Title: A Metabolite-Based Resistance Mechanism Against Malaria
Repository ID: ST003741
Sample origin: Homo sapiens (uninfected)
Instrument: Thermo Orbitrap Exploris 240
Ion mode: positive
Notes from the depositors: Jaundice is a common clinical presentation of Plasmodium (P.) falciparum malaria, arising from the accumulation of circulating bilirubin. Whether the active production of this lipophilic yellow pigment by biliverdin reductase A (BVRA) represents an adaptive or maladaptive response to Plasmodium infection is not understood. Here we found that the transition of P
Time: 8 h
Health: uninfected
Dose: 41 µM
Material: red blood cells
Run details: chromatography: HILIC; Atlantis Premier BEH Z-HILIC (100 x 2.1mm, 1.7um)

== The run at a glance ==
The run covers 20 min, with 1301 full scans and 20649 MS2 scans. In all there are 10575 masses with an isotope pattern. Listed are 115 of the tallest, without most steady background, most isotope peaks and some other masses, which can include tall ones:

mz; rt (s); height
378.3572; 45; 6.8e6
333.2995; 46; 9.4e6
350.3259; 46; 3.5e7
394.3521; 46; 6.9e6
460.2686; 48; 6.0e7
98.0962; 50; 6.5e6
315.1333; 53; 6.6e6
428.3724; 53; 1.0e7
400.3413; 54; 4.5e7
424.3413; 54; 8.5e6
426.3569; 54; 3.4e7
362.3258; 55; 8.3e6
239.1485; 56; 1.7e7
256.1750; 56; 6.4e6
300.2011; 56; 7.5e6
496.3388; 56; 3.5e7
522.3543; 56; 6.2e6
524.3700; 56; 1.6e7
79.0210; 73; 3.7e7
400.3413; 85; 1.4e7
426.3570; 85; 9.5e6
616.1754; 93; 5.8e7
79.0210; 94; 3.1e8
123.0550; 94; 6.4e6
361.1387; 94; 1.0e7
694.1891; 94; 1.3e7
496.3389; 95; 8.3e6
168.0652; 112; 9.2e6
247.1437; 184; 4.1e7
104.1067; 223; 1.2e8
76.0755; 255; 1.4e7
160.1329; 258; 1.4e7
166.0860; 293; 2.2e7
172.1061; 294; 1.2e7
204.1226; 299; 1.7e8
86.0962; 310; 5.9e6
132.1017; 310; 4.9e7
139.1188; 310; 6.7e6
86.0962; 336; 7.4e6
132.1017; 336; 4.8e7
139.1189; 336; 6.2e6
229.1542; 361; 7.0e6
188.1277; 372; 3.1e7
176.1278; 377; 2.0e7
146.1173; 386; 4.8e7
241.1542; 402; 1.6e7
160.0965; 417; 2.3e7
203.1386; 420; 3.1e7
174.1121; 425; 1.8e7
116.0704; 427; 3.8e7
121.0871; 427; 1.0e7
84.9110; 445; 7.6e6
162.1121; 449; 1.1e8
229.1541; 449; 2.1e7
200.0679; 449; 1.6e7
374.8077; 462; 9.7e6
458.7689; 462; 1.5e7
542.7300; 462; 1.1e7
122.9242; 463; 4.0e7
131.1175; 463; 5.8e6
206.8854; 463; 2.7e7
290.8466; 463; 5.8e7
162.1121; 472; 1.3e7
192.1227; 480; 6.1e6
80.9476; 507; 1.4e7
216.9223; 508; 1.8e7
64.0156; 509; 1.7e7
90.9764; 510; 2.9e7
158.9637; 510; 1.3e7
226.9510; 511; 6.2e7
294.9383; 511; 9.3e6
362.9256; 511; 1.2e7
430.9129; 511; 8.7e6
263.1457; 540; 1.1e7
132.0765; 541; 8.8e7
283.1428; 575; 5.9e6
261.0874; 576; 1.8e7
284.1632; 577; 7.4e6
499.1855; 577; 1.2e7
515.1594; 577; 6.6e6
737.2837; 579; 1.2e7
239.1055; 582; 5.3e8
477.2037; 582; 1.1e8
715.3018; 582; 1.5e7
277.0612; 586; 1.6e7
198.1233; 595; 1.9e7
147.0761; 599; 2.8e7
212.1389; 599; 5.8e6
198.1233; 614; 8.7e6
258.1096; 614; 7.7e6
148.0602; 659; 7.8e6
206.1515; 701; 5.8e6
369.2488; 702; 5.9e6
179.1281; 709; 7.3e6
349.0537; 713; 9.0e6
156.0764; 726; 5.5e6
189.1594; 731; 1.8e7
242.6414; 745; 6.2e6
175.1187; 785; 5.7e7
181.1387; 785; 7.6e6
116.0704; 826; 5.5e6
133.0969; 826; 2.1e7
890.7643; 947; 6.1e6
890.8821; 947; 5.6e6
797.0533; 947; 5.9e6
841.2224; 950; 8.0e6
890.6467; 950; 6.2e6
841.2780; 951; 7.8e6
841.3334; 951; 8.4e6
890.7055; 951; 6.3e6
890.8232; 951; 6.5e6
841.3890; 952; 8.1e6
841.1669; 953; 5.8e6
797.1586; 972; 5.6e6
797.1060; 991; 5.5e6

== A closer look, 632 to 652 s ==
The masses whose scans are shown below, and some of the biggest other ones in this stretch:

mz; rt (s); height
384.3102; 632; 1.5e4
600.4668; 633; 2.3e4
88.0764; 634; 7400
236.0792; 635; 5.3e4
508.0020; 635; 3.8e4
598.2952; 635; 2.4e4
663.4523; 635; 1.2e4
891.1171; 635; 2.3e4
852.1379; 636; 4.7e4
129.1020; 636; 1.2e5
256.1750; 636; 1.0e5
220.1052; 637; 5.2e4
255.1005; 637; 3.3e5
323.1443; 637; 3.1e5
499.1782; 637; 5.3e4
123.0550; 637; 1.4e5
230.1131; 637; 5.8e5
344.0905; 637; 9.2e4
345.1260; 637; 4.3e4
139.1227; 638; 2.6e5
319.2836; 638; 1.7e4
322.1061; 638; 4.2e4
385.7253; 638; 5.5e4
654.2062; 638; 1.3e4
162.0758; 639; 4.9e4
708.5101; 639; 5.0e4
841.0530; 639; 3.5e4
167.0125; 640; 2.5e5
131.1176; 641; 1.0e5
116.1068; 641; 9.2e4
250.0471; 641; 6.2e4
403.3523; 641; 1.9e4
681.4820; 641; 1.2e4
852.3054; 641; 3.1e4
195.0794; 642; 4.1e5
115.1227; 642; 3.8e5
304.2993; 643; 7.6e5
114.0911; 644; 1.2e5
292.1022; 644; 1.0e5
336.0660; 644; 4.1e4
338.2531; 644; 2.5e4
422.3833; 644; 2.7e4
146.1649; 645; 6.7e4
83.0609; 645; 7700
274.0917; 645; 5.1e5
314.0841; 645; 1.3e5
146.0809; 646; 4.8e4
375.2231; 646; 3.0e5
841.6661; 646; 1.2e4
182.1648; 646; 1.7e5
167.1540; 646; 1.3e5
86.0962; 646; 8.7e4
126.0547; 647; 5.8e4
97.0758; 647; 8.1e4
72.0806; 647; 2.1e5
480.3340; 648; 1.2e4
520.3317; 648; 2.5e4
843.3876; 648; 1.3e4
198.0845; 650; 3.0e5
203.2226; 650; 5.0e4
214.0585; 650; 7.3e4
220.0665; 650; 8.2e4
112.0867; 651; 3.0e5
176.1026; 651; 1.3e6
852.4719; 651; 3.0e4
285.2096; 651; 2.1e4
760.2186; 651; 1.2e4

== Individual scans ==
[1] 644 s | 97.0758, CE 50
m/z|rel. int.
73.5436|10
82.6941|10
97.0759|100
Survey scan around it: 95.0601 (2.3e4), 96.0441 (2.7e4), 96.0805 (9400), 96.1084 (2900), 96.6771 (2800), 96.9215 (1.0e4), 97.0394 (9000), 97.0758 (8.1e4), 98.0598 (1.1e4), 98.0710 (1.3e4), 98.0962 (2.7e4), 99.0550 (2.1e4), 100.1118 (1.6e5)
The ion is C5H9N2+. This scan alone may not settle the call.

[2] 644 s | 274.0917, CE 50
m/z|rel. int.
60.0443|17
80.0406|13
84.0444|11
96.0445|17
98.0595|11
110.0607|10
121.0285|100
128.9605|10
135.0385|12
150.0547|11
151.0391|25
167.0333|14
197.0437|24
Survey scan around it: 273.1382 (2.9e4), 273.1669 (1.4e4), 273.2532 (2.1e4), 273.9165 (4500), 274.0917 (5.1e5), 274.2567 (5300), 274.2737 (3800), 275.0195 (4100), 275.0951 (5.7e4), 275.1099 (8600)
Likely 5-N-Acetyl-2-deoxy-2,3-didehydro-neuraminic acid, CC(=O)NC1C(O)C=C(C(=O)O)OC1C(O)C(O)CO (C11H17NO8, [M+H-H2O]+). Class: Carboxylic acids and derivatives.
Candidates for C11H17NO8 [M+H-H2O]+, with the chance of each: 5-N-Acetyl-2-deoxy-2,3-didehydro-neuraminic acid, CC(=O)NC1C(O)C=C(C(=O)O)OC1C(O)C(O)CO 0.71; CC(=O)NC1C2CC(O)(OC1C(O)C(O)CO)C(=O)O2 0.04; something else 0.25
Fragment ions: 60.0443 C2H6NO+; 84.0444 C4H6NO+; 96.0445 C5H6NO+; 98.0595 C5H8NO+; 110.0607 C6H8NO+; 121.0285 C7H5O2+; 150.0547 C8H8NO2+; 151.0391 C8H7O3+; 167.0333 C8H7O4+; 197.0437 C9H9O5+ (loss of C2H7NO2)

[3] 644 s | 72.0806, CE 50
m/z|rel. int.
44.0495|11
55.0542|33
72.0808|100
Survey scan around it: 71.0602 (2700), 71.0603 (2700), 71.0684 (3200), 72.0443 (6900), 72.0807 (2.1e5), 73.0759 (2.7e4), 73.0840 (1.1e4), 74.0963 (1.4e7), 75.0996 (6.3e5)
C4H10N+; most likely C4H9N as [M+H]+. No structure assigned.
Candidates, with the chance of each: Pyrrolidine, C1CCNC1 as [M+H]+ 0.22; 1-aminobutan-2-ol, CCC(O)CN as [M+H-H2O]+ 0.03; something else 0.75
Fragment ions: 44.0495 C2H6N+ (loss of C2H4); 55.0542 C4H7+ (loss of NH3); 72.0808 C4H10N+ precursor

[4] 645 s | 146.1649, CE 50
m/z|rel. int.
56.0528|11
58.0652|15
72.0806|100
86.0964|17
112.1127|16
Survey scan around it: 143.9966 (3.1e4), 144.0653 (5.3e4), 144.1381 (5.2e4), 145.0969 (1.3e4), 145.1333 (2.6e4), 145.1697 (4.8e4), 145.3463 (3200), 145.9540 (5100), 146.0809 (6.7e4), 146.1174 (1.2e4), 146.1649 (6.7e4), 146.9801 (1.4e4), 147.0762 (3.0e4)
C7H20N3+; most likely C7H19N3 as [M+H]+. No structure assigned. Class: Organonitrogen compounds.
Fragment ions: 58.0652 C3H8N+ (loss of C4H12N2); 72.0806 C4H10N+ (loss of C3H10N2); 86.0964 C5H12N+ (loss of C2H8N2)

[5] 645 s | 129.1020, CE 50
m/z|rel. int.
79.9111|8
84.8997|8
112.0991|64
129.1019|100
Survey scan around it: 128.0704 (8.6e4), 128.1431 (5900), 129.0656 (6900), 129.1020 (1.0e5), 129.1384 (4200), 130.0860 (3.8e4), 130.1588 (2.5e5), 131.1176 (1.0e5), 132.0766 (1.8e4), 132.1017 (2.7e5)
The ion is C6H13N2O+. Possibly formed in the source.

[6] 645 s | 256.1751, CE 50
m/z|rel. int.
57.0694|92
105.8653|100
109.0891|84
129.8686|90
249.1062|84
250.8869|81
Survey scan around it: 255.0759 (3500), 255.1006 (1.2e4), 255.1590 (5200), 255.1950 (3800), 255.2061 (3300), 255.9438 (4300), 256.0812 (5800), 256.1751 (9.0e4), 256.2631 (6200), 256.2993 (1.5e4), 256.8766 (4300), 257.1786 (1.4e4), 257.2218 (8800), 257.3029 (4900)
Best ion formula, uncertain: C10H26NO6+. Another ion of the same compound would help confirm this. Some main peaks are unassigned, so the spectrum may be mixed.

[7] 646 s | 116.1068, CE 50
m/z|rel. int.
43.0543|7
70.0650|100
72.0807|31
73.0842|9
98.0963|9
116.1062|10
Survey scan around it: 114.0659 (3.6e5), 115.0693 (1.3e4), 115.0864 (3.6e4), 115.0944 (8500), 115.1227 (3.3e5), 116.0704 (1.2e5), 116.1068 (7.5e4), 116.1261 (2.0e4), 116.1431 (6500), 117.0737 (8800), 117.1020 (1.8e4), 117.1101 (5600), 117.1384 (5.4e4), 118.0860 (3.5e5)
The ion is C6H14NO+.
Fragment ions: 43.0543 C3H7+ (loss of C3H7NO); 70.0650 C4H8N+ (loss of C2H6O); 72.0807 C4H10N+ (loss of C2H4O); 98.0963 C6H12N+ (loss of H2O); 116.1062 C6H14NO+ precursor

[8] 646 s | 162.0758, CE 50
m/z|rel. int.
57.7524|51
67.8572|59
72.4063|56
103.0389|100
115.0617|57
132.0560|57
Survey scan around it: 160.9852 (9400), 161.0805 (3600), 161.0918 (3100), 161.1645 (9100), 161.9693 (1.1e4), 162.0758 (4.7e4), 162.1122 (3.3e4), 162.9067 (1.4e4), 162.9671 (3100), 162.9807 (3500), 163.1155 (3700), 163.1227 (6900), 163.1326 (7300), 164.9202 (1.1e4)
C6H12NO4+; most likely C6H11NO4 as [M+H]+. No structure assigned. Some main peaks are unassigned, so the spectrum may be mixed.

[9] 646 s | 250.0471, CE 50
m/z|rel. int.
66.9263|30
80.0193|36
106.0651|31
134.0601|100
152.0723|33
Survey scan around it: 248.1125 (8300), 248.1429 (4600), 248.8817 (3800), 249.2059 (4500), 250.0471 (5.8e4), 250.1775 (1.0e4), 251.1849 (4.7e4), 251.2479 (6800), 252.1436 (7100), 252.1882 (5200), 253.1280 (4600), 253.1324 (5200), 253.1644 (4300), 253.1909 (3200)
C8H13NO6P+; most likely C8H12NO6P as [M+H]+. No structure assigned.
Candidates for C8H12NO6P [M+H]+, with the chance of each: Pyridoxine phosphate, Cc1ncc(COP(=O)(O)O)c(CO)c1O 0.48; CC1NC=C(COP(=O)(O)O)C(=CO)C1=O 0.06; CC1=C(O)C(C=O)C(COP(=O)(O)O)C=N1 0.05; something else 0.41
Fragment ions: 106.0651 C7H8N+; 134.0601 C8H8NO+

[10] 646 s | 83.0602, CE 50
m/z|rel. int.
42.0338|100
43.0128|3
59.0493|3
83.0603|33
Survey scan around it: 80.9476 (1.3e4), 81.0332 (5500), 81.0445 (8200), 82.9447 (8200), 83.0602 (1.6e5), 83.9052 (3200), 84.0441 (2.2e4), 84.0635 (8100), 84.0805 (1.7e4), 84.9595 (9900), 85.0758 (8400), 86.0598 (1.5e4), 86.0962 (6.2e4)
The ion is C4H7N2+.
Fragment ions: 42.0338 C2H4N+ (loss of C2H3N); 83.0603 C4H7N2+ precursor

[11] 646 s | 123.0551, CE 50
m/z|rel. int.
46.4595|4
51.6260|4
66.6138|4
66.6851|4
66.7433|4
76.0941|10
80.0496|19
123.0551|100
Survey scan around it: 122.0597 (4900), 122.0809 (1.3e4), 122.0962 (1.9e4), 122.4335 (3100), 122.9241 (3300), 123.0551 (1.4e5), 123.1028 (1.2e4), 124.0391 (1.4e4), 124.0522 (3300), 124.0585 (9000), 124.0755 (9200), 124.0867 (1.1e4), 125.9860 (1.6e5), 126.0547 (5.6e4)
The ion is C6H7N2O+. This scan alone may not settle the call.

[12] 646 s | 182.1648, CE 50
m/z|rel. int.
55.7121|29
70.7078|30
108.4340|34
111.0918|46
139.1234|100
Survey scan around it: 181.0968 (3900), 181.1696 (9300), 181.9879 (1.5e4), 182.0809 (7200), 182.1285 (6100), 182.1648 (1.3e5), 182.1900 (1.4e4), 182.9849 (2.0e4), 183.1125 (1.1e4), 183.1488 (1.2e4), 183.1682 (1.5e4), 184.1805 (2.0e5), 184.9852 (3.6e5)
The ion is C10H20N3+.
Fragment ions: 111.0918 C6H11N2+ (loss of C4H9N); 139.1234 C8H15N2+ (loss of C2H5N)

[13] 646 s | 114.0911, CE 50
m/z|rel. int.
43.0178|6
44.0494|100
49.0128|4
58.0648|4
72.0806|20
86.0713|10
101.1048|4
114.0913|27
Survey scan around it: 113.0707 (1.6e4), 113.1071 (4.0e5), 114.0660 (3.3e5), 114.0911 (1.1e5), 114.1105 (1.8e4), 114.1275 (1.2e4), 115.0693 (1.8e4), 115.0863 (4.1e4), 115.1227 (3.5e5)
The ion is C6H12NO+.
Fragment ions: 43.0178 C2H3O+ (loss of C4H9N); 44.0494 C2H6N+ (loss of C4H6O); 72.0806 C4H10N+ (loss of C2H2O); 114.0913 C6H12NO+ precursor

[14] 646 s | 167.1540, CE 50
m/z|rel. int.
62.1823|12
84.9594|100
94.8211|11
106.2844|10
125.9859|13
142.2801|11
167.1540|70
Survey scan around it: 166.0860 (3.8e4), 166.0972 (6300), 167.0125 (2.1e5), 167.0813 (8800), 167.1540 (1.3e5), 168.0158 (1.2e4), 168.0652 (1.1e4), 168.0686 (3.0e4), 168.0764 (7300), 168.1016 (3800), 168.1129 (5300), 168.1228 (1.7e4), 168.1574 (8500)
Likely inorganic or metal-containing ion. This scan alone may not settle the call. The spectrum may be mixed.

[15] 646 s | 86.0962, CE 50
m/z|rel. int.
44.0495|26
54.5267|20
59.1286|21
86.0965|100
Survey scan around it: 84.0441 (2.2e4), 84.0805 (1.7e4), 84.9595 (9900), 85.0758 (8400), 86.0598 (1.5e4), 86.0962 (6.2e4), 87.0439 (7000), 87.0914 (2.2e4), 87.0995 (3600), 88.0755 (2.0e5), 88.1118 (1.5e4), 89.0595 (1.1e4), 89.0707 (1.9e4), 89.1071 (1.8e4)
The ion is C5H12N+. This scan alone may not settle the call.

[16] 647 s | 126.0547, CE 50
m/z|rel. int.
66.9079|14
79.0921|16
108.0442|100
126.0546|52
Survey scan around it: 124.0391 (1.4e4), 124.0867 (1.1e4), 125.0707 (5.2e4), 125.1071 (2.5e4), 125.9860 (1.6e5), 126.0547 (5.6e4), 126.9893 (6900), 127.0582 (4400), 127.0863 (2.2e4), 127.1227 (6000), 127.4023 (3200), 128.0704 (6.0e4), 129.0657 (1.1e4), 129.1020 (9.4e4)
C6H8NO2+; most likely C6H7NO2 as [M+H]+. No structure assigned. The spectrum may be mixed.
Fragment ions: 108.0442 C6H6NO+ (loss of H2O); 126.0546 C6H8NO2+ precursor

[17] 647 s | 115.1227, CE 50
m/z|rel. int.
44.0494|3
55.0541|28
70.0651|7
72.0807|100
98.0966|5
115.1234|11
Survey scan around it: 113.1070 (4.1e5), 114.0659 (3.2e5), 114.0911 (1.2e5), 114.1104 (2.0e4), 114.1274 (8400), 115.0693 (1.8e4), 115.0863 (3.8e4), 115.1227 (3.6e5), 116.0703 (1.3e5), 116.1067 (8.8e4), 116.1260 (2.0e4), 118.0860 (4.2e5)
C6H15N2+; most likely C6H14N2 as [M+H]+. No structure assigned.
Candidates for C6H14N2 [M+H]+, with the chance of each: 2,4,5-trimethylimidazolidine, CC1NC(C)C(C)N1 0.05; 2-methyl-1,3-diazepane, CC1NCCCCN1 0.04; N'-ethenylbutane-1,4-diamine, C=CNCCCCN 0.04; 2-(aziridin-1-yl)-2-methylpropan-1-amine, CC(C)(CN)N1CC1 0.03; something else 0.84
Fragment ions: 55.0541 C4H7+ (loss of C2H8N2); 70.0651 C4H8N+ (loss of C2H7N); 72.0807 C4H10N+ (loss of C2H5N); 98.0966 C6H12N+ (loss of NH3); 115.1234 C6H15N2+ precursor

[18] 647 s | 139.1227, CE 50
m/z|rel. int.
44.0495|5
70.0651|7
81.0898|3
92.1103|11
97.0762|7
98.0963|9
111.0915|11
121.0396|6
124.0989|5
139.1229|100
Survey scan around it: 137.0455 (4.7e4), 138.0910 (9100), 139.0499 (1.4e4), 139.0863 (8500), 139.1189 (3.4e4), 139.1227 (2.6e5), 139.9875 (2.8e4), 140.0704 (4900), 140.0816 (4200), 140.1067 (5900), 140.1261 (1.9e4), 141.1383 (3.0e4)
The ion is C8H15N2+.
Fragment ions: 44.0495 C2H6N+ (loss of C6H9N); 70.0651 C4H8N+ (loss of C4H7N); 97.0762 C5H9N2+ (loss of C3H6); 98.0963 C6H12N+ (loss of C2H3N); 111.0915 C6H11N2+ (loss of C2H4); 139.1229 C8H15N2+ precursor

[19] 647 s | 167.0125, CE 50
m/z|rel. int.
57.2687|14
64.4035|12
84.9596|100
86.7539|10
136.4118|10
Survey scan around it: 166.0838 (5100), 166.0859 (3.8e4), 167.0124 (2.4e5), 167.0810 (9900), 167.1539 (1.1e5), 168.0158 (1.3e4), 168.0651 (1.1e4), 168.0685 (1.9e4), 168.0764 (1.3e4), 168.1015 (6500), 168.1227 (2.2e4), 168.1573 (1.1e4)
Likely inorganic or metal-containing ion. This scan alone may not settle the call.

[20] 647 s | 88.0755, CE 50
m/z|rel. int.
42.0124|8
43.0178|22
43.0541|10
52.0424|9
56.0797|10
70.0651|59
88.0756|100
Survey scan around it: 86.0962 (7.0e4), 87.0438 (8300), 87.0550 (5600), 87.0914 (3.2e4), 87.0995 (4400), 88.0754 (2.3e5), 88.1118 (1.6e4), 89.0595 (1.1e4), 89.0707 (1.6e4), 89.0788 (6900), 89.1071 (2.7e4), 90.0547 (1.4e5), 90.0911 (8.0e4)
The ion is C4H10NO+.
Fragment ions: 43.0178 C2H3O+ (loss of C2H7N); 43.0541 C3H7+ (loss of CH3NO); 70.0651 C4H8N+ (loss of H2O); 88.0756 C4H10NO+ precursor

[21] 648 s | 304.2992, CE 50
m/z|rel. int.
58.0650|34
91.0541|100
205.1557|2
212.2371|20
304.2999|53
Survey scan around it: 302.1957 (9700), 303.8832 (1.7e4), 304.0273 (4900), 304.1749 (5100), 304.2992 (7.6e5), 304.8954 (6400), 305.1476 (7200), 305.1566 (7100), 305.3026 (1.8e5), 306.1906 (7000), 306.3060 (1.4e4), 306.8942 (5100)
Benzododecinium, CCCCCCCCCCCC[N+](C)(C)Cc1ccccc1 or a close isomer (C21H38N, [M]+). Class: Benzene and substituted derivatives.
Fragment ions: 58.0650 C3H8N+; 91.0541 C7H7+; 212.2371 C14H30N+ (loss of C7H8); 304.2999 C21H38N+ precursor

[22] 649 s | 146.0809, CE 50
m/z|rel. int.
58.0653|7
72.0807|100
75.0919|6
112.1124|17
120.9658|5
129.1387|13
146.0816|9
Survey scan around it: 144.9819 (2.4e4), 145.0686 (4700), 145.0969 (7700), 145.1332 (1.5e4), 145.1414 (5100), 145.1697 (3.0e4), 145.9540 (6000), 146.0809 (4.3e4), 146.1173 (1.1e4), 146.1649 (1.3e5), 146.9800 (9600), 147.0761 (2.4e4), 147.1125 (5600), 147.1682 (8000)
C6H12NO3+; most likely C6H11NO3 as [M+H]+. No structure assigned. Class: Carboxylic acids and derivatives.
Fragment ions: 58.0653 C3H8N+ (loss of C3H4O3); 72.0807 C4H10N+ (loss of C2H2O3); 146.0816 C6H12NO3+ precursor

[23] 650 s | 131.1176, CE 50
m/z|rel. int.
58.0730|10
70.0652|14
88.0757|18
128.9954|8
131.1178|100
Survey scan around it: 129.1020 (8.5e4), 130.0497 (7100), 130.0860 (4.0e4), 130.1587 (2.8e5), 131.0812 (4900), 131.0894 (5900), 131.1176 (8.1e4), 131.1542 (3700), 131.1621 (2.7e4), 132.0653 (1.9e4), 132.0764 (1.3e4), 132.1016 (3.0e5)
The ion is C6H15N2O+.
Fragment ions: 70.0652 C4H8N+ (loss of C2H7NO); 88.0757 C4H10NO+ (loss of C2H5N); 131.1178 C6H15N2O+ precursor

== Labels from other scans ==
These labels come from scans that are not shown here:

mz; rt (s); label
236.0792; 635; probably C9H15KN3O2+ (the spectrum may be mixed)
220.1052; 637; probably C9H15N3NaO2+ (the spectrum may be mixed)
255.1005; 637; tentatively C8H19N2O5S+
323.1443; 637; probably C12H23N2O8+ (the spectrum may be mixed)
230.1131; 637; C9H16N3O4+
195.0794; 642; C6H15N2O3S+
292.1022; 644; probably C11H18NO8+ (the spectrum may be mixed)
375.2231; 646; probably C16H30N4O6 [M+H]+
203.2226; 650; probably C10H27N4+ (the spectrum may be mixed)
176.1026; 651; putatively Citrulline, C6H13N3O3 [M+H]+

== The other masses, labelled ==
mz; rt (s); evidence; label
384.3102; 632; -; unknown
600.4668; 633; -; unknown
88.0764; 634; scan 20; C4H10NO+
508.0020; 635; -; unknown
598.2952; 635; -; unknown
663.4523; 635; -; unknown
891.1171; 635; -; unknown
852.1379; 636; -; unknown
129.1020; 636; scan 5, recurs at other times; C6H13N2O+ (perhaps background, or a peak's tail)
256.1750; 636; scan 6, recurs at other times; tentatively C10H26NO6+ (the spectrum may be mixed) (perhaps background, or a peak's tail)
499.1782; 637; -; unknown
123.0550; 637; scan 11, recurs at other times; probably C6H7N2O+ (perhaps background, or a peak's tail)
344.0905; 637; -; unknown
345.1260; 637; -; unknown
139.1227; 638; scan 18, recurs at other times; C8H15N2+ (perhaps background, or a peak's tail)
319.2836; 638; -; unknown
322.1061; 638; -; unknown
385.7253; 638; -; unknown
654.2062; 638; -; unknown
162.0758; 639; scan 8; probably C6H11NO4 [M+H]+ (the spectrum may be mixed)
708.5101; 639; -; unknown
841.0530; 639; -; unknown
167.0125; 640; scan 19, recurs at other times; probably an inorganic or metal-containing ion (perhaps background, or a peak's tail)
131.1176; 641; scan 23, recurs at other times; C6H15N2O+ (perhaps background, or a peak's tail)
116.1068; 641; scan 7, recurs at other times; C6H14NO+ (perhaps background, or a peak's tail)
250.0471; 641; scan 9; probably C8H12NO6P [M+H]+
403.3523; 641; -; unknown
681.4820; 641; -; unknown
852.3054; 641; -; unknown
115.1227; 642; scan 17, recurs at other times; probably C6H14N2 [M+H]+ (perhaps background, or a peak's tail)
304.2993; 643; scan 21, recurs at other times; Benzododecinium or an isomer, C21H38N [M]+, usually a lab contaminant (perhaps background, or a peak's tail)
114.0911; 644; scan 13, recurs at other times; C6H12NO+ (perhaps background, or a peak's tail)
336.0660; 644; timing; probably [M+2Na-H]+ of the molecule that gives 274.0917 (C11H17NO8)
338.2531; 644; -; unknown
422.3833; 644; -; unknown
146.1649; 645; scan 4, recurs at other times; probably C7H19N3 [M+H]+ (perhaps background, or a peak's tail)
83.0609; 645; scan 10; C4H7N2+
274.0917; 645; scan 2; likely 5-N-Acetyl-2-deoxy-2,3-didehydro-neuraminic acid, C11H17NO8 [M+H-H2O]+
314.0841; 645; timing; probably [M+Na]+ of the molecule that gives 274.0917 (C11H17NO8)
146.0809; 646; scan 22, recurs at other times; probably C6H11NO3 [M+H]+ (perhaps background, or a peak's tail)
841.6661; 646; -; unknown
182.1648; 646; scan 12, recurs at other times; C10H20N3+ (perhaps background, or a peak's tail)
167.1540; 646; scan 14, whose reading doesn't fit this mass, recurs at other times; unknown (perhaps background, or a peak's tail)
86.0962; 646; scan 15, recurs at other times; probably C5H12N+ (perhaps background, or a peak's tail)
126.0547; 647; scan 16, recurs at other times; probably C6H7NO2 [M+H]+ (the spectrum may be mixed) (perhaps background, or a peak's tail)
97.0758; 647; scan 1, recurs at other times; probably C5H9N2+ (perhaps background, or a peak's tail)
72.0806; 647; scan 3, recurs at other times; probably C4H9N [M+H]+ (perhaps background, or a peak's tail)
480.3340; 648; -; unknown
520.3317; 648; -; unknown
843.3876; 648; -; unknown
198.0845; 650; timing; probably [M+Na]+ of the molecule that gives 176.1026 (putatively Citrulline)
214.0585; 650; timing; probably [M+K]+ of the molecule that gives 176.1026 (putatively Citrulline)
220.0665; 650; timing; probably [M+2Na-H]+ of the molecule that gives 176.1026 (putatively Citrulline)
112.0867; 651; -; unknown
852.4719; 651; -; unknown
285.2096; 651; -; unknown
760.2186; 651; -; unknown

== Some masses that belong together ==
- At 645 s, 3 masses probably come from one molecule, likely 5-N-Acetyl-2-deoxy-2,3-didehydro-neuraminic acid (C11H17NO8): 274.0917 [M+H-H2O]+, 314.0841 [M+Na]+ and 336.0660 [M+2Na-H]+.
- At 651 s, 4 masses probably come from one molecule, putatively Citrulline (C6H13N3O3): 176.1026 [M+H]+, 198.0845 [M+Na]+, 214.0585 [M+K]+ and 220.0665 [M+2Na-H]+.